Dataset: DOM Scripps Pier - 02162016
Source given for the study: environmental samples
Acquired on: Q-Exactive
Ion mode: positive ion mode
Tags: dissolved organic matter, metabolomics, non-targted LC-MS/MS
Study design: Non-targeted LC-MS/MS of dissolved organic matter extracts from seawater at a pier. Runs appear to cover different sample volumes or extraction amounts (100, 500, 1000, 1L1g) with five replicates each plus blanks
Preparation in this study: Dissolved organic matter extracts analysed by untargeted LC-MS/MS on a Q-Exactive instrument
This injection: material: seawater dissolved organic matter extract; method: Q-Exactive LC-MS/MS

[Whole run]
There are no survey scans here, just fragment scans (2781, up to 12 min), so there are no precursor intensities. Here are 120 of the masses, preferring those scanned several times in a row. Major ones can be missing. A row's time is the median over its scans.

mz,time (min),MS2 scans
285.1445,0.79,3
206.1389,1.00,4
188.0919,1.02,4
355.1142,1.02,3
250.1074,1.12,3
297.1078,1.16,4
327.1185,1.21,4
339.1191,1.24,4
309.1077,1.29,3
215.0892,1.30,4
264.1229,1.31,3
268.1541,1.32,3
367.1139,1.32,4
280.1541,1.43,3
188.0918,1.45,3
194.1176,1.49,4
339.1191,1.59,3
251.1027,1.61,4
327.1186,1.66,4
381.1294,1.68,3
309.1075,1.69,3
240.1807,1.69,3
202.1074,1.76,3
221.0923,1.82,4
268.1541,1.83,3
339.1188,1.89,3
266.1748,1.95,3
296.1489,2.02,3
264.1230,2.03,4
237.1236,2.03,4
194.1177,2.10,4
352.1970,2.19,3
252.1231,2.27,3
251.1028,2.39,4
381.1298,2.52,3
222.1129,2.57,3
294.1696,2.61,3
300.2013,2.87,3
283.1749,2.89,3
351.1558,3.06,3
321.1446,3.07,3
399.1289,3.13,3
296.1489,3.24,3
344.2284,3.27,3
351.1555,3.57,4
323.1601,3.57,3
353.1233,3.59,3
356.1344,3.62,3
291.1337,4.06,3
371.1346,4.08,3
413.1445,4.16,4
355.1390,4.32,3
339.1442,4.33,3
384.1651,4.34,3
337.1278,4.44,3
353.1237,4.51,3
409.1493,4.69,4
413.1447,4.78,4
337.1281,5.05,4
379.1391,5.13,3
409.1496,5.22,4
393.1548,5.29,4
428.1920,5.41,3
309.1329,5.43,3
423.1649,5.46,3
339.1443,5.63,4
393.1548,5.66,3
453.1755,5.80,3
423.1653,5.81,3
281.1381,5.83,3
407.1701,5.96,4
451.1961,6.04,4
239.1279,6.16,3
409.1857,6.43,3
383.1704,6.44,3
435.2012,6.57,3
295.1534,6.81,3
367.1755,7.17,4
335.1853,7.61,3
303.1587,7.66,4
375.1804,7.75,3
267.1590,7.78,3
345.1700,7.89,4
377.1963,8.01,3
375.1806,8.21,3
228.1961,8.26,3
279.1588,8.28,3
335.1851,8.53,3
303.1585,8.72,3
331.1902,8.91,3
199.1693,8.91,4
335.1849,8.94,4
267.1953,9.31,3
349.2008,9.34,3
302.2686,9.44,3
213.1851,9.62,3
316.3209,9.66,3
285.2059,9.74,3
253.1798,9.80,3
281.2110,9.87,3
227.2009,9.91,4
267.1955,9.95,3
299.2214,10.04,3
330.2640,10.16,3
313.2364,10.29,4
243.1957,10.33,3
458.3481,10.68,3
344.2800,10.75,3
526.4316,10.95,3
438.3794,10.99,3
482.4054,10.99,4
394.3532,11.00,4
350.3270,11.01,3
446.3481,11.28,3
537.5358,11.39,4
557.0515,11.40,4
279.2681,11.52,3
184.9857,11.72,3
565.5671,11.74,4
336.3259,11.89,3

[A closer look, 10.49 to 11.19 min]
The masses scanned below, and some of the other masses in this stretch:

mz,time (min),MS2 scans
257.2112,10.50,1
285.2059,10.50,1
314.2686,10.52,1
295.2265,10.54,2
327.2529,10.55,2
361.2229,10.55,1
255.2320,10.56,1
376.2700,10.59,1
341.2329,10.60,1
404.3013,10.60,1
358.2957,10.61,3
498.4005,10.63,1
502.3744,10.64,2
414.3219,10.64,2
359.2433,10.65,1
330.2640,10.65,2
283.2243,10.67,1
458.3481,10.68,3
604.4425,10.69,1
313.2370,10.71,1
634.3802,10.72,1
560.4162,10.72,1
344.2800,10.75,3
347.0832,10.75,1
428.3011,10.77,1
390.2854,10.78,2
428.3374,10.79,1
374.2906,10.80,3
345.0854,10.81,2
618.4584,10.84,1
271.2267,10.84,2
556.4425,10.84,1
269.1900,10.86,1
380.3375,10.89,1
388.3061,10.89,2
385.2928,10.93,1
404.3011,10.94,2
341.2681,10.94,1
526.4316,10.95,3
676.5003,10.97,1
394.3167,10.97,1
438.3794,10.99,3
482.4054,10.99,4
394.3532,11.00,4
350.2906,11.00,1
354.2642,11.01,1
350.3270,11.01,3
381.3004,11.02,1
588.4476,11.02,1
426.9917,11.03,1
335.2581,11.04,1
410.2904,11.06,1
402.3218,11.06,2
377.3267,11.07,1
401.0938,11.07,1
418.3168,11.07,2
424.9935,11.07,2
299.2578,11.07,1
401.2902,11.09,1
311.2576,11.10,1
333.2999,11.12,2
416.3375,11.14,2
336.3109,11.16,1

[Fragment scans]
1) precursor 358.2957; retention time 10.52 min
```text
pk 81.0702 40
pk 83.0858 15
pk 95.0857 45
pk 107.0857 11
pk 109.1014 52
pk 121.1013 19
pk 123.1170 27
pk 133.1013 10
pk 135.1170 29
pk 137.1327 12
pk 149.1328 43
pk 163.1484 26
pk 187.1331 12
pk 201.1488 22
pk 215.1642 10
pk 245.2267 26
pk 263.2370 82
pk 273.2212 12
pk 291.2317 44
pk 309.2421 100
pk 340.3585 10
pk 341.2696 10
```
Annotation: Ion formula C20H40NO4+; adduct and structure open. (p = 1.00).
Peaks:
  81.0702 C6H9+
  83.0858 C6H11+
  95.0857 C7H11+
  107.0857 C8H11+
  109.1014 C8H13+
  121.1013 C9H13+
  123.1170 C9H15+
  133.1013 C10H13+
  135.1170 C10H15+
  137.1327 C10H17+
  149.1328 C11H17+
  163.1484 C12H19+
  187.1331 C10H19O3+
  201.1488 C11H21O3+
  215.1642 C12H23O3+
  245.2267 C18H29+
  263.2370 C18H31O+
  273.2212 C19H29O+
  291.2317 C19H31O2+
  309.2421 C19H33O3+
  341.2696 C20H37O4+

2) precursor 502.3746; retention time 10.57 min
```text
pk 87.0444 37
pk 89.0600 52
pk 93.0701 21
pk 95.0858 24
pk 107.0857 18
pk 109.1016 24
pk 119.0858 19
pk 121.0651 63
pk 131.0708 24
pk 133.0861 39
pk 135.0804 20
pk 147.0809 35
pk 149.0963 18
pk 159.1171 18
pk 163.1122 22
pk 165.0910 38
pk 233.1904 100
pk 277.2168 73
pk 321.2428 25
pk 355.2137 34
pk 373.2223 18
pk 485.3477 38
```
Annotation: C27H52NO7+; most likely C27H48O7 as [M+NH4]+. No structure assigned. (p = 0.96). Class: Benzene and substituted derivatives.
Peaks:
  87.0444 C4H7O2+
  93.0701 C7H9+
  95.0858 C7H11+
  107.0857 C8H11+
  109.1016 C8H13+
  119.0858 C9H11+
  121.0651 C8H9O+
  131.0708 C6H11O3+
  135.0804 C9H11O+
  147.0809 C10H11O+
  149.0963 C10H13O+
  159.1171 C12H15+
  163.1122 C11H15O+
  165.0910 C10H13O2+
  233.1904 C16H25O+
  373.2223 C19H33O7+
  485.3477 C27H49O7+

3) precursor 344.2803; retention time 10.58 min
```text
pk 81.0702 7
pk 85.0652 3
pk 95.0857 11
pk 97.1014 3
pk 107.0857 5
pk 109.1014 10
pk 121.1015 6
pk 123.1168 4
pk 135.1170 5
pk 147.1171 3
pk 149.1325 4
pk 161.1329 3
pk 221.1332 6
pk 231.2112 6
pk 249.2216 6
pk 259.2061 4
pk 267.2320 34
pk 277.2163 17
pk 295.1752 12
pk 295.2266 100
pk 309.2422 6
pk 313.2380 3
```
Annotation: C19H38NO4+; most likely C19H34O4 as [M+NH4]+. No structure assigned. (p = 0.99).
Peaks:
  81.0702 C6H9+
  95.0857 C7H11+
  107.0857 C8H11+
  109.1014 C8H13+
  121.1015 C9H13+
  123.1168 C9H15+
  135.1170 C10H15+
  231.2112 C17H27+
  249.2216 C17H29O+
  259.2061 C18H27O+
  267.2320 C17H31O2+
  277.2163 C18H29O2+
  295.2266 C18H31O3+
  309.2422 C19H33O3+

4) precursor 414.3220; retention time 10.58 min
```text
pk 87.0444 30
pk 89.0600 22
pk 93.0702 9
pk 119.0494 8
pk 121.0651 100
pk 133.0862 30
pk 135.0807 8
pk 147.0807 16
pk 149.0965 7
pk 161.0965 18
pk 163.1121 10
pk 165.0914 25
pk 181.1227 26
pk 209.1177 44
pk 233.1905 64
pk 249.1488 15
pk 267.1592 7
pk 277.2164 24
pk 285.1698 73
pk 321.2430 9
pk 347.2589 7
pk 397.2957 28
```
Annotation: C23H44NO5+; most likely C23H40O5 as [M+NH4]+. No structure assigned. (p = 1.00). Class: Benzene and substituted derivatives.
Peaks:
  87.0444 C4H7O2+
  93.0702 C7H9+
  119.0494 C8H7O+
  121.0651 C8H9O+
  135.0807 C9H11O+
  147.0807 C10H11O+
  149.0965 C10H13O+
  161.0965 C11H13O+
  163.1121 C11H15O+
  165.0914 C10H13O2+
  181.1227 C11H17O2+
  209.1177 C12H17O3+
  285.1698 C15H25O5+
  321.2430 C20H33O3+
  347.2589 C22H35O3+
  397.2957 C23H41O5+

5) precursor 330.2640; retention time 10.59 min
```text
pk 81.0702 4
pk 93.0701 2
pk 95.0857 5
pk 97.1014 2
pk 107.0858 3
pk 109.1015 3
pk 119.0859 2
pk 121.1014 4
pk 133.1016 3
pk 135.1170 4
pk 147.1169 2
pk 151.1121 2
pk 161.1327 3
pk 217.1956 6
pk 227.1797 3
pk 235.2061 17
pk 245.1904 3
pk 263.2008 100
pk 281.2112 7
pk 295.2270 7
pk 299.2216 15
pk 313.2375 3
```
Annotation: Ion formula C18H36NO4+; adduct and structure open. (p = 1.00).
Peaks:
  81.0702 C6H9+
  95.0857 C7H11+
  135.1170 C10H15+
  217.1956 C16H25+
  235.2061 C16H27O+
  263.2008 C17H27O2+
  281.2112 C17H29O3+
  295.2270 C18H31O3+
  299.2216 C17H31O4+

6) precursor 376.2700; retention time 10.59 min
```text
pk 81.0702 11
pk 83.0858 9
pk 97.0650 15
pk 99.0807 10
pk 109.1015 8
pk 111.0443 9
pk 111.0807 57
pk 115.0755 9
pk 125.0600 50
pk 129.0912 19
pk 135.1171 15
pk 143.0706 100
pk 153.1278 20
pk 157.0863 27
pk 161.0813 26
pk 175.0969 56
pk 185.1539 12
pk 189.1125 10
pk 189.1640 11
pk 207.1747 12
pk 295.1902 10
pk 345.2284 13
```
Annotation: C19H38NO6+; most likely C19H34O6 as [M+NH4]+. No structure assigned. (p = 0.98). Class: Fatty Acyls.
Peaks:
  81.0702 C6H9+
  83.0858 C6H11+
  97.0650 C6H9O+
  99.0807 C6H11O+
  109.1015 C8H13+
  111.0443 C6H7O2+
  111.0807 C7H11O+
  115.0755 C6H11O2+
  125.0600 C7H9O2+
  129.0912 C7H13O2+
  135.1171 C10H15+
  143.0706 C7H11O3+
  153.1278 C10H17O+
  157.0863 C8H13O3+
  161.0813 C7H13O4+
  175.0969 C8H15O4+
  185.1539 C11H21O2+
  189.1125 C9H17O4+
  189.1640 C14H21+
  295.1902 C17H27O4+
  345.2284 C18H33O6+

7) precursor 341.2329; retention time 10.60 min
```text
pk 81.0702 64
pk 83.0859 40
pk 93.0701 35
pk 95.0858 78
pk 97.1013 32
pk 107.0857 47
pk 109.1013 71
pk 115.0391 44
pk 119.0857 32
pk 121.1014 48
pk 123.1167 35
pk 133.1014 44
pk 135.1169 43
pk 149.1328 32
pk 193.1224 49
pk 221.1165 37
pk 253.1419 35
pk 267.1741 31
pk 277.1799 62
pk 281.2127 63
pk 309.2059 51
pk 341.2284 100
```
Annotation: Precursor loses CH4O to 309.2059, C2H4O2 to 281.2127. Tentative formulas, best first: C19H33O5+, score 0.50. Under C19H33O5+: assigned product ions: 309.2059 C18H29O4+, 277.1799 C17H25O3+, 193.1224 C12H17O2+, 149.1328 C11H17+, 135.1169 C10H15+, 133.1014 C10H13+, 123.1167 C9H15+, 121.1014 C9H13+, 119.0857 C9H11+, 115.0391 C5H7O3+, 109.1013 C8H13+, 107.0857 C8H11+, 97.1013 C7H13+, 95.0858 C7H11+, 93.0701 C7H9+, 83.0859 C6H11+, 81.0702 C6H9+. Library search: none. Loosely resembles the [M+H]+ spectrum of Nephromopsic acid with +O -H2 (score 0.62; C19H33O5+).

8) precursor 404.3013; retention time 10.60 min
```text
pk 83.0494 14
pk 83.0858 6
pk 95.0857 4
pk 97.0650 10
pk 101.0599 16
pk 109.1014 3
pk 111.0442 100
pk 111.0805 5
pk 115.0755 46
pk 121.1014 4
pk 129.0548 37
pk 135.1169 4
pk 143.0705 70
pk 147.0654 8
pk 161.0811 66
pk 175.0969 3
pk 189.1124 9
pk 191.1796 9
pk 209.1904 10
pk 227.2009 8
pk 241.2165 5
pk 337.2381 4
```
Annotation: C21H42NO6+; most likely C21H38O6 as [M+NH4]+. No structure assigned. (p = 0.99).
Peaks:
  83.0494 C5H7O+
  83.0858 C6H11+
  97.0650 C6H9O+
  101.0599 C5H9O2+
  111.0442 C6H7O2+
  111.0805 C7H11O+
  115.0755 C6H11O2+
  129.0548 C6H9O3+
  135.1169 C10H15+
  143.0705 C7H11O3+
  147.0654 C6H11O4+
  161.0811 C7H13O4+
  189.1124 C9H17O4+
  191.1796 C14H23+
  209.1904 C14H25O+
  227.2009 C14H27O2+
  241.2165 C15H29O2+
  337.2381 C20H33O4+

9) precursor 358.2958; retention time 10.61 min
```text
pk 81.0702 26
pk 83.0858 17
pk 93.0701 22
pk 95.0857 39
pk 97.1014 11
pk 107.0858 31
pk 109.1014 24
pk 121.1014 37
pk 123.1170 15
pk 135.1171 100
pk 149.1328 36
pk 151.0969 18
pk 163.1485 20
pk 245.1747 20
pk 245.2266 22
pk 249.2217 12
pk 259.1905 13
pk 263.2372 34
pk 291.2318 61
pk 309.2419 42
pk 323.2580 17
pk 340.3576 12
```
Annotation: Ion formula C20H40NO4+; adduct and structure open. (p = 1.00).
Peaks:
  81.0702 C6H9+
  83.0858 C6H11+
  93.0701 C7H9+
  95.0857 C7H11+
  97.1014 C7H13+
  107.0858 C8H11+
  109.1014 C8H13+
  121.1014 C9H13+
  123.1170 C9H15+
  135.1171 C10H15+
  149.1328 C11H17+
  151.0969 C6H15O4+
  163.1485 C12H19+
  245.1747 C13H25O4+
  245.2266 C18H29+
  249.2217 C17H29O+
  259.1905 C14H27O4+
  263.2372 C18H31O+
  291.2318 C19H31O2+
  309.2419 C19H33O3+
  323.2580 C20H35O3+

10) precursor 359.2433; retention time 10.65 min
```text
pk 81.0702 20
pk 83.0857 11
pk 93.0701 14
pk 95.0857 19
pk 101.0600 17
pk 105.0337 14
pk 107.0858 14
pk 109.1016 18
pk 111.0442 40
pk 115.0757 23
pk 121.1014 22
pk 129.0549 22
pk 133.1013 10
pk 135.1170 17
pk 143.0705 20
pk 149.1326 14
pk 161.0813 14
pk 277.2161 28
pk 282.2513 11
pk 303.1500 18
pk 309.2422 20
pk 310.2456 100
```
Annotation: Appears at about the same time as scan 6, and together they fit one molecule, C19H34O6, as [M+NH4]+ there and [M+H]+ here. The ion is then C19H35O6+.
Peaks:
  81.0702 C6H9+
  83.0857 C6H11+
  93.0701 C7H9+
  95.0857 C7H11+
  101.0600 C5H9O2+
  105.0337 C7H5O+
  107.0858 C8H11+
  109.1016 C8H13+
  111.0442 C6H7O2+
  115.0757 C6H11O2+
  121.1014 C9H13+
  129.0549 C6H9O3+
  133.1013 C10H13+
  135.1170 C10H15+
  143.0705 C7H11O3+
  149.1326 C11H17+
  161.0813 C7H13O4+
  277.2161 C18H29O2+

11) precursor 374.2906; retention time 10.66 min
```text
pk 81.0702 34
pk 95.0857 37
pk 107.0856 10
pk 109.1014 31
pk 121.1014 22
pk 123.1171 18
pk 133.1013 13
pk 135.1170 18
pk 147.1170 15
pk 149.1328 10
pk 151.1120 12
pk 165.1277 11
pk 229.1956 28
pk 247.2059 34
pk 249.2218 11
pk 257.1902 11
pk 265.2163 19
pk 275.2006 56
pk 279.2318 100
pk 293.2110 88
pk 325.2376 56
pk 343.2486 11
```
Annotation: Ion formula C20H40NO5+; adduct and structure open. (p = 1.00).
Peaks:
  81.0702 C6H9+
  95.0857 C7H11+
  107.0856 C8H11+
  109.1014 C8H13+
  121.1014 C9H13+
  123.1171 C9H15+
  133.1013 C10H13+
  135.1170 C10H15+
  147.1170 C11H15+
  149.1328 C11H17+
  151.1120 C10H15O+
  165.1277 C11H17O+
  229.1956 C17H25+
  247.2059 C17H27O+
  249.2218 C17H29O+
  257.1902 C18H25O+
  265.2163 C17H29O2+
  275.2006 C18H27O2+
  279.2318 C18H31O2+
  293.2110 C18H29O3+
  325.2376 C19H33O4+
  343.2486 C19H35O5+

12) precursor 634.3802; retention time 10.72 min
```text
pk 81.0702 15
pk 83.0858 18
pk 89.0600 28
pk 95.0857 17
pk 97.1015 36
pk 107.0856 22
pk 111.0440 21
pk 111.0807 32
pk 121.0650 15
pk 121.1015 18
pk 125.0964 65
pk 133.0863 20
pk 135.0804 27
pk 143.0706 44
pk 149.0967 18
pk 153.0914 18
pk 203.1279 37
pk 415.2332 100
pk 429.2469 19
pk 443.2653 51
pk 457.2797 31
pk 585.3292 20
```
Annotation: C31H56NO12+; most likely C31H52O12 as [M+NH4]+. No structure assigned. (p = 0.97).
Peaks:
  81.0702 C6H9+
  83.0858 C6H11+
  89.0600 C4H9O2+
  95.0857 C7H11+
  97.1015 C7H13+
  107.0856 C8H11+
  111.0440 C6H7O2+
  111.0807 C7H11O+
  121.0650 C8H9O+
  121.1015 C9H13+
  125.0964 C8H13O+
  133.0863 C6H13O3+
  135.0804 C9H11O+
  143.0706 C7H11O3+
  149.0967 C10H13O+
  153.0914 C9H13O2+
  203.1279 C10H19O4+
  415.2332 C21H35O8+
  443.2653 C23H39O8+
  457.2797 C24H41O8+
  585.3292 C30H49O11+

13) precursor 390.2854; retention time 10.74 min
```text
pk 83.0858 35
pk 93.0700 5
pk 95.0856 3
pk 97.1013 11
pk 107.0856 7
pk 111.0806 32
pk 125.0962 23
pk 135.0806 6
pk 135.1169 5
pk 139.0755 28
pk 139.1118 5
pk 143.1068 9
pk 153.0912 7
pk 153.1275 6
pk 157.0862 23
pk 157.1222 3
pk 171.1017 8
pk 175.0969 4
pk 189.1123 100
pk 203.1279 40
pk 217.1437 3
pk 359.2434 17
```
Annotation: Ion formula C20H40NO6+; adduct and structure open. (p = 0.99).
Peaks:
  83.0858 C6H11+
  93.0700 C7H9+
  97.1013 C7H13+
  107.0856 C8H11+
  111.0806 C7H11O+
  125.0962 C8H13O+
  135.0806 C9H11O+
  135.1169 C10H15+
  139.0755 C8H11O2+
  139.1118 C9H15O+
  143.1068 C8H15O2+
  153.0912 C9H13O2+
  153.1275 C10H17O+
  157.0862 C8H13O3+
  171.1017 C9H15O3+
  175.0969 C8H15O4+
  189.1123 C9H17O4+
  203.1279 C10H19O4+
  359.2434 C19H35O6+

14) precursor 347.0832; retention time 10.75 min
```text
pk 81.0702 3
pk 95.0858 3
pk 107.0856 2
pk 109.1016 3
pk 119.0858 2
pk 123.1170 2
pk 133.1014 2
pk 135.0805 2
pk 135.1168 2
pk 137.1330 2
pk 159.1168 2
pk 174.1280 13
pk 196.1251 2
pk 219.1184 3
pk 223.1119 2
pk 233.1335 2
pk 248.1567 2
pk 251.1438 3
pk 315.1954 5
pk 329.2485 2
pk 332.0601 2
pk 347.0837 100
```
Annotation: Low-mass fragments fit 137.1330 C10H17+, 135.1168 C10H15+, 135.0805 C9H11O+, 133.1014 C10H13+, 123.1170 C9H15+, 119.0858 C9H11+, 109.1016 C8H13+, 107.0856 C8H11+, 95.0858 C7H11+, 81.0702 C6H9+. No confident formula. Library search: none.

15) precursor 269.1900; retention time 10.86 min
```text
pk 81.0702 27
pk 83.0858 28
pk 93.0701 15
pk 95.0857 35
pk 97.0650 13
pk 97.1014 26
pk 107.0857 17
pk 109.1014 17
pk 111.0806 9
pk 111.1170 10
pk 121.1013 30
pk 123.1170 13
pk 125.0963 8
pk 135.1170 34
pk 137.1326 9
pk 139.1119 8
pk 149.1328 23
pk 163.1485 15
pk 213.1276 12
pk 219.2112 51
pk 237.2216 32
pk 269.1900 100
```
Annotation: Ion formula C19H25O+; adduct and structure open. (p = 1.00).
Peaks:
  81.0702 C6H9+
  83.0858 C6H11+
  93.0701 C7H9+
  95.0857 C7H11+
  97.0650 C6H9O+
  97.1014 C7H13+
  107.0857 C8H11+
  109.1014 C8H13+
  111.0806 C7H11O+
  111.1170 C8H15+
  121.1013 C9H13+
  123.1170 C9H15+
  125.0963 C8H13O+
  135.1170 C10H15+
  137.1326 C10H17+
  139.1119 C9H15O+
  149.1328 C11H17+
  163.1485 C12H19+
  213.1276 C15H17O+
  269.1900 precursor

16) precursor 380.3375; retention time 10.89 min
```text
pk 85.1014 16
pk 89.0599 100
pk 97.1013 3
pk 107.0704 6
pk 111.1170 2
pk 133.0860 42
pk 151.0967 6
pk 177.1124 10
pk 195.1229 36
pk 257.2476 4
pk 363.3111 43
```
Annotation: Likely 3,6,9,12-Tetraoxatetracosan-1-ol, CCCCCCCCCCCCOCCOCCOCCOCCO or a close isomer (C20H42O5, [M+NH4]+). (p = 0.83). Class: Organooxygen compounds.
Peaks:
  85.1014 C6H13+
  107.0704 C4H11O3+
  151.0967 C6H15O4+
  195.1229 C8H19O5+
  363.3111 C20H43O5+

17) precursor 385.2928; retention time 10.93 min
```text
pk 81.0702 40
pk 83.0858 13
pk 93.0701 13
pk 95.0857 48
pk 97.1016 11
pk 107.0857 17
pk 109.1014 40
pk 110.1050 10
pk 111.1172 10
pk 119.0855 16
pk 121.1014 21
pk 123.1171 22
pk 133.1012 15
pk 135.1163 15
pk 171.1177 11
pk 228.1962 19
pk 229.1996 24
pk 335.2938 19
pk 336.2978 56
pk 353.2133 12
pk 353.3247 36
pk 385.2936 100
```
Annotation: Appears at about the same time as scan 16, and the two masses fit one molecule, C20H42O5, as [M+NH4]+ there and [M+Na]+ here. That would make the ion C20H42NaO5+.
Peaks:
  81.0702 C6H9+
  83.0858 C6H11+
  93.0701 C7H9+
  95.0857 C7H11+
  97.1016 C7H13+
  107.0857 C8H11+
  109.1014 C8H13+
  111.1172 C8H15+
  119.0855 C9H11+
  121.1014 C9H13+
  123.1171 C9H15+
  133.1012 C10H13+
  135.1163 C10H15+
  385.2936 precursor

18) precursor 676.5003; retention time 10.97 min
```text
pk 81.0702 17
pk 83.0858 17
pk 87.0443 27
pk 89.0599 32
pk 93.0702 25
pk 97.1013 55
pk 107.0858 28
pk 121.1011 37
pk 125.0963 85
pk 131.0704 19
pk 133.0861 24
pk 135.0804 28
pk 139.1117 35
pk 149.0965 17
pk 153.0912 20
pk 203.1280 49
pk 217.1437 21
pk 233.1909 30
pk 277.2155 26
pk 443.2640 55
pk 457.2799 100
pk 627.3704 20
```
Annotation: C36H70NO10+; most likely C36H66O10 as [M+NH4]+. No structure assigned. A better scan would help confirm this. (p = 0.87).
Peaks:
  81.0702 C6H9+
  83.0858 C6H11+
  87.0443 C4H7O2+
  93.0702 C7H9+
  97.1013 C7H13+
  107.0858 C8H11+
  121.1011 C9H13+
  125.0963 C8H13O+
  131.0704 C6H11O3+
  135.0804 C9H11O+
  139.1117 C9H15O+
  149.0965 C10H13O+
  153.0912 C9H13O2+
  203.1280 C10H19O4+
  217.1437 C11H21O4+
  233.1909 C16H25O+
Structure candidates for C36H66O10 [M+NH4]+, most likely first:
  CCCCCCCCCCCCc1ccc(OCCOCCOCCOCCOCCOCCOCCOCCOCCO)cc1 (0.06)
  CCCCOCCOCCOCCOCCOCCOCCOCCOCCOCCOc1ccc(C(C)(C)CC(C)(C)C)cc1 (in silico) (0.04)
  CCCCCCCCc1ccc(OCCOCCOCCOCCOCCOCCOCCOCCOCCOCCCC)cc1 (0.03)
  not listed (0.87)

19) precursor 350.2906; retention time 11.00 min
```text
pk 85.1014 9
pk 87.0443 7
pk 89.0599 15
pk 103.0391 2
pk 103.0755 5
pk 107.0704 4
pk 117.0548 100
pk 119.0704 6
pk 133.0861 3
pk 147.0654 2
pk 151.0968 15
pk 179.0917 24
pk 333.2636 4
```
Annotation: C18H40NO5+; most likely C18H36O5 as [M+NH4]+. No structure assigned. (p = 0.96). Class: Carboxylic acids and derivatives.
Peaks:
  85.1014 C6H13+
  87.0443 C4H7O2+
  103.0755 C5H11O2+
  107.0704 C4H11O3+
  117.0548 C5H9O3+
  119.0704 C5H11O3+
  151.0968 C6H15O4+
  179.0917 C7H15O5+
Structure candidates for C18H36O5 [M+NH4]+, most likely first:
  CCCCCCCCCCCOCCOCCOCC(=O)OC (in silico) (0.08)
  CCCCCCCCCCCOCCOCCOCCOC=O (in silico) (0.04)
  not listed (0.88)

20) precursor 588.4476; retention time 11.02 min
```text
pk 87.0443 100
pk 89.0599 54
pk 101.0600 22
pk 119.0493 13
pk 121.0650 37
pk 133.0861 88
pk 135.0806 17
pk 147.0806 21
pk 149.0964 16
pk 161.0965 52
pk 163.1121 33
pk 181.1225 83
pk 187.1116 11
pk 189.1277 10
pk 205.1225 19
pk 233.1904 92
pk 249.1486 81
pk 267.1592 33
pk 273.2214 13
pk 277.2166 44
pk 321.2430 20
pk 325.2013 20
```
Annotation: C32H62NO8+; most likely C32H58O8 as [M+NH4]+. No structure assigned. (p = 0.97).
Peaks:
  87.0443 C4H7O2+
  101.0600 C5H9O2+
  119.0493 C8H7O+
  121.0650 C8H9O+
  135.0806 C9H11O+
  147.0806 C10H11O+
  149.0964 C10H13O+
  161.0965 C11H13O+
  163.1121 C11H15O+
  181.1225 C11H17O2+
  187.1116 C13H15O+
  189.1277 C13H17O+
  205.1225 C13H17O2+
  233.1904 C16H25O+
  249.1486 C15H21O3+
  267.1592 C15H23O4+
  273.2214 C19H29O+
  277.2166 C18H29O2+
  321.2430 C20H33O3+
Structure candidates for C32H58O8 [M+NH4]+, most likely first:
  CCCCOCCOCCOCCOCCOCCOCCOCCOc1ccc(C(C)(C)CC(C)(C)C)cc1 (in silico) (0.06)
  CCCCCCCCc1ccc(OCCOCCOCCOCCOCCOCCOCCOCCCC)cc1 (0.04)
  CCCCCCCCCCCCc1ccc(OCCOCCOCCOCCOCCOCCOCCO)cc1 (0.04)
  not listed (0.86)

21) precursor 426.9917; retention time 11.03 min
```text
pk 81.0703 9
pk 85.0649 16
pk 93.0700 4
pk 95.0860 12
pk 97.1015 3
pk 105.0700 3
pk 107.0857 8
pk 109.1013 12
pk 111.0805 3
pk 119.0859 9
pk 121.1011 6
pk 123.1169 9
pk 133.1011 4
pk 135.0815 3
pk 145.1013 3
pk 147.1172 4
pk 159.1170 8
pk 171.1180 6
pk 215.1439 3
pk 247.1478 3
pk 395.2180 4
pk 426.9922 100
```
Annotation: Low-mass fragments fit 159.1170 C12H15+, 147.1172 C11H15+, 145.1013 C11H13+, 133.1011 C10H13+, 123.1169 C9H15+, 121.1011 C9H13+, 119.0859 C9H11+, 111.0805 C7H11O+, 109.1013 C8H13+, 107.0857 C8H11+, 105.0700 C8H9+, 97.1015 C7H13+, 95.0860 C7H11+, 93.0700 C7H9+, 85.0649 C5H9O+, 81.0703 C6H9+. No confident formula. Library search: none.

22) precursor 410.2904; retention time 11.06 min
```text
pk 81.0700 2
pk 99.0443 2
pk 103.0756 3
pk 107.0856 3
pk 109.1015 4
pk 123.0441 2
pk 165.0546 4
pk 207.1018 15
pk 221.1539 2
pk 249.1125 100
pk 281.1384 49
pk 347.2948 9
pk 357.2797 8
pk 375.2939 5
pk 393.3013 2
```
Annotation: Tentative formulas, best first: C23H40NO5+, score 0.18. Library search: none.

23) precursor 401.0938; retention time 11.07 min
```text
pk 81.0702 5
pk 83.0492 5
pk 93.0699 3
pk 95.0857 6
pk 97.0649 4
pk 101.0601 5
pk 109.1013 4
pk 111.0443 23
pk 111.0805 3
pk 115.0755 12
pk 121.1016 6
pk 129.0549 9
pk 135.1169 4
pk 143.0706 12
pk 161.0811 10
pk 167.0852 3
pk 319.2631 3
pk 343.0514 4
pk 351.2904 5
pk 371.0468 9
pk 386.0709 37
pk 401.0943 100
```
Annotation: Tentative formulas, best first: C14H17N4O10+, score 0.62; C13H21O14+, score 0.15; C14H25O9S2+, score 0.11. If right, neutral C14H16N4O10, [M+H]+. Under C14H17N4O10+: peaks explained: 371.0468 C12H11N4O10+, 343.0514 C11H11N4O9+, 161.0811 C7H13O4+, 143.0706 C7H11O3+, 135.1169 C10H15+, 129.0549 C6H9O3+, 121.1016 C9H13+, 115.0755 C6H11O2+, 111.0805 C7H11O+, 111.0443 C6H7O2+, 109.1013 C8H13+, 101.0601 C5H9O2+, 97.0649 C6H9O+, 95.0857 C7H11+, 93.0699 C7H9+, 83.0492 C5H7O+, 81.0702 C6H9+. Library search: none.

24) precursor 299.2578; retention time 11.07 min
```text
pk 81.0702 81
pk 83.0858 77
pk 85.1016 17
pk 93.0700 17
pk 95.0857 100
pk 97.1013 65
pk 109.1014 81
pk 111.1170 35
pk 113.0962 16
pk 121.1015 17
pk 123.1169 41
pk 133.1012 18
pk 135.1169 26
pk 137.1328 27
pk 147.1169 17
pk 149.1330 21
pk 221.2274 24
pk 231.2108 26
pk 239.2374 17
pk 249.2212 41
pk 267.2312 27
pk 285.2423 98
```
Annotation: C18H35O3+; most likely C18H34O3 as [M+H]+. No structure assigned. (p = 0.83).
Peaks:
  81.0702 C6H9+
  83.0858 C6H11+
  85.1016 C6H13+
  93.0700 C7H9+
  95.0857 C7H11+
  97.1013 C7H13+
  109.1014 C8H13+
  111.1170 C8H15+
  113.0962 C7H13O+
  121.1015 C9H13+
  123.1169 C9H15+
  133.1012 C10H13+
  135.1169 C10H15+
  137.1328 C10H17+
  147.1169 C11H15+
  149.1330 C11H17+
  221.2274 C16H29+
  231.2108 C17H27+
  239.2374 C16H31O+
  249.2212 C17H29O+
  285.2423 C17H33O3+
Structure candidates for C18H34O3 [M+H]+, most likely first:
  methyl 16-oxoheptadecanoate, COC(=O)CCCCCCCCCCCCCCC(C)=O (0.15)
  methyl 11-oxoheptadecanoate, CCCCCCC(=O)CCCCCCCCCC(=O)OC (0.11)
  methyl 12-oxoheptadecanoate, CCCCCC(=O)CCCCCCCCCCC(=O)OC (0.03)
  not listed (0.71)

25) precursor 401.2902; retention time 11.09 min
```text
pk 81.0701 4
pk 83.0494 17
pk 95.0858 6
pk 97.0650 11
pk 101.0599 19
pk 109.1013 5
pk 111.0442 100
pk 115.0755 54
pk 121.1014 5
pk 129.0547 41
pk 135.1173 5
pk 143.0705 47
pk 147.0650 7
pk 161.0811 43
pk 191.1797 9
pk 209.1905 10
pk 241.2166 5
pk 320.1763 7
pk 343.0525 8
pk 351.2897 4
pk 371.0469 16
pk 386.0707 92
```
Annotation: Best ion formula, uncertain: C22H41O6+. A better scan would help confirm this. (p = 0.79).
Peaks:
  81.0701 C6H9+
  83.0494 C5H7O+
  95.0858 C7H11+
  97.0650 C6H9O+
  101.0599 C5H9O2+
  109.1013 C8H13+
  111.0442 C6H7O2+
  115.0755 C6H11O2+
  121.1014 C9H13+
  129.0547 C6H9O3+
  135.1173 C10H15+
  143.0705 C7H11O3+
  147.0650 C6H11O4+
  161.0811 C7H13O4+
  191.1797 C14H23+
  209.1905 C14H25O+
  241.2166 C15H29O2+

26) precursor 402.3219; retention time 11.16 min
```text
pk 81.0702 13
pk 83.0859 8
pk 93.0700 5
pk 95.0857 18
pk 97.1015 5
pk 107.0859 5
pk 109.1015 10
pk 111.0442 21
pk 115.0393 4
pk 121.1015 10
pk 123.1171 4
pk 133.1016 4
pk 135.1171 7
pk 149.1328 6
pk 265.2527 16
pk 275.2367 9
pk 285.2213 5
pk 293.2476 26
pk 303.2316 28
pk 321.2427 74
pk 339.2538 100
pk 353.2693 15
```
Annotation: Ion formula C22H44NO5+; adduct and structure open. (p = 1.00).
Peaks:
  81.0702 C6H9+
  83.0859 C6H11+
  93.0700 C7H9+
  95.0857 C7H11+
  97.1015 C7H13+
  107.0859 C8H11+
  109.1015 C8H13+
  111.0442 C6H7O2+
  121.1015 C9H13+
  123.1171 C9H15+
  135.1171 C10H15+
  149.1328 C11H17+
  265.2527 C18H33O+
  275.2367 C19H31O+
  285.2213 C20H29O+
  293.2476 C19H33O2+
  303.2316 C20H31O2+
  321.2427 C20H33O3+
  339.2538 C20H35O4+
  353.2693 C21H37O4+

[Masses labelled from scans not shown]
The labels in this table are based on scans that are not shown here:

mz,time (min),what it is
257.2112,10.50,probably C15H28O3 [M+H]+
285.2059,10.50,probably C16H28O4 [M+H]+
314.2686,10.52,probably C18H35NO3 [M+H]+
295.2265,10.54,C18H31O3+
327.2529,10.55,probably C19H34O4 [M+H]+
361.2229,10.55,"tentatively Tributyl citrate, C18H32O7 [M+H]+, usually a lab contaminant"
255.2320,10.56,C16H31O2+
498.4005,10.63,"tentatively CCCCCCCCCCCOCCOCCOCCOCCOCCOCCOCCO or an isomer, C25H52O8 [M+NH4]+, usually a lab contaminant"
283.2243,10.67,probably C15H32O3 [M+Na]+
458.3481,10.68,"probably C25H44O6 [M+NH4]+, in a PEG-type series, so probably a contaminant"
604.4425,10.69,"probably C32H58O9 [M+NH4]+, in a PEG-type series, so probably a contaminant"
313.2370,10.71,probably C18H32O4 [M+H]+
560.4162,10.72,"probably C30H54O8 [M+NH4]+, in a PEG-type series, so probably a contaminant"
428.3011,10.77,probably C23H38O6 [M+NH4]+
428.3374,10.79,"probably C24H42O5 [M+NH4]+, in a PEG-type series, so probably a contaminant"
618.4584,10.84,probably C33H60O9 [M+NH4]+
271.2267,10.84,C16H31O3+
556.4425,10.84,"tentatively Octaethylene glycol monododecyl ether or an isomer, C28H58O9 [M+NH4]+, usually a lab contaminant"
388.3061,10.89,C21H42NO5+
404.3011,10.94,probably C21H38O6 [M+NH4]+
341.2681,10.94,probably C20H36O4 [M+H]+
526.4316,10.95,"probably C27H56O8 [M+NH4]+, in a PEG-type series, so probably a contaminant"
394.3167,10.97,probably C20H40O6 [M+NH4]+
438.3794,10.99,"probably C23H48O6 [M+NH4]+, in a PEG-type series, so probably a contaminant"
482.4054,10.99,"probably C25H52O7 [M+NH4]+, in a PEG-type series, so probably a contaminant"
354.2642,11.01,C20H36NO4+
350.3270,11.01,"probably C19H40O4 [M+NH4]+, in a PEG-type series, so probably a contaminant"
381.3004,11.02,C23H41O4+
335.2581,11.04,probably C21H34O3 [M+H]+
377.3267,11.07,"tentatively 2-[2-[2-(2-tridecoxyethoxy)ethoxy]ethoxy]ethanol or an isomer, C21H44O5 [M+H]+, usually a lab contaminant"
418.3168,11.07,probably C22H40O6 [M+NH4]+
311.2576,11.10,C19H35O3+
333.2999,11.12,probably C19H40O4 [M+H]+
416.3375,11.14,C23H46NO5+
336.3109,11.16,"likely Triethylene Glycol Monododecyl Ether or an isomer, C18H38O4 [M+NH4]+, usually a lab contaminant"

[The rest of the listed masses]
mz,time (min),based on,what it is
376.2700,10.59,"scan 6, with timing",probably [M+NH4]+ of the molecule that gives 359.2433 (C19H34O6)
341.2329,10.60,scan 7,no label
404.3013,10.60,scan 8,probably C21H38O6 [M+NH4]+
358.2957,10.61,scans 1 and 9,C20H40NO4+
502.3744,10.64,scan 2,"probably C27H48O7 [M+NH4]+, in a PEG-type series, so probably a contaminant"
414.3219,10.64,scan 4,"probably C23H40O5 [M+NH4]+, in a PEG-type series, so probably a contaminant"
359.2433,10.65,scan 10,probably C19H34O6 [M+H]+
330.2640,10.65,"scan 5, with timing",probably [M+NH4]+ of the molecule that gives 313.2370 (C18H32O4)
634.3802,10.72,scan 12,probably C31H52O12 [M+NH4]+
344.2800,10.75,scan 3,probably C19H34O4 [M+NH4]+
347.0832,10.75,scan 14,no label
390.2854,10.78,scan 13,C20H40NO6+
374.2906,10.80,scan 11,C20H40NO5+
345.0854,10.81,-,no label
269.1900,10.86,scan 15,C19H25O+
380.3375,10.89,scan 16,"likely 3,6,9,12-Tetraoxatetracosan-1-ol or an isomer, C20H42O5 [M+NH4]+, usually a lab contaminant"
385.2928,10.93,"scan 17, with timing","probably [M+Na]+ of the molecule that gives 380.3375 (likely 3,6,9,12-Tetraoxatetracosan-1-ol or an isomer), usually a lab contaminant"
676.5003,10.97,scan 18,probably C36H66O10 [M+NH4]+
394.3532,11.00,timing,"probably [M+NH4]+ of the molecule that gives 377.3267 (C21H44O5), usually a lab contaminant"
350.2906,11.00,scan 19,probably C18H36O5 [M+NH4]+
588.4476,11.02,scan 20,probably C32H58O8 [M+NH4]+
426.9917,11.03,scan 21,no label
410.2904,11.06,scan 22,no label
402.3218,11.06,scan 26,C22H44NO5+
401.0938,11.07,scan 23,no label
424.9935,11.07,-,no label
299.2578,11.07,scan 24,probably C18H34O3 [M+H]+
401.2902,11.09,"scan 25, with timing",probably [M+H]+ of the molecule that gives 418.3168 (C22H40O6)

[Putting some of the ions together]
- At 10.65 min, 2 masses probably come from one molecule, C19H34O6: 359.2433 [M+H]+ and 376.2700 [M+NH4]+.
- At 10.71 min, 2 masses probably come from one molecule, C18H32O4: 313.2370 [M+H]+ and 330.2640 [M+NH4]+.
- At 10.89 min, 2 masses probably come from one molecule, likely 3,6,9,12-Tetraoxatetracosan-1-ol or an isomer (C20H42O5), usually a lab contaminant: 380.3375 [M+NH4]+ and 385.2928 [M+Na]+.
- At 11.07 min, 2 masses probably come from one molecule, tentatively 2-[2-[2-(2-tridecoxyethoxy)ethoxy]ethoxy]ethanol or an isomer (C21H44O5), usually a lab contaminant: 377.3267 [M+H]+ and 394.3532 [M+NH4]+.
- At 11.07 min, 2 masses probably come from one molecule, C22H40O6: 418.3168 [M+NH4]+ and 401.2902 [M+H]+.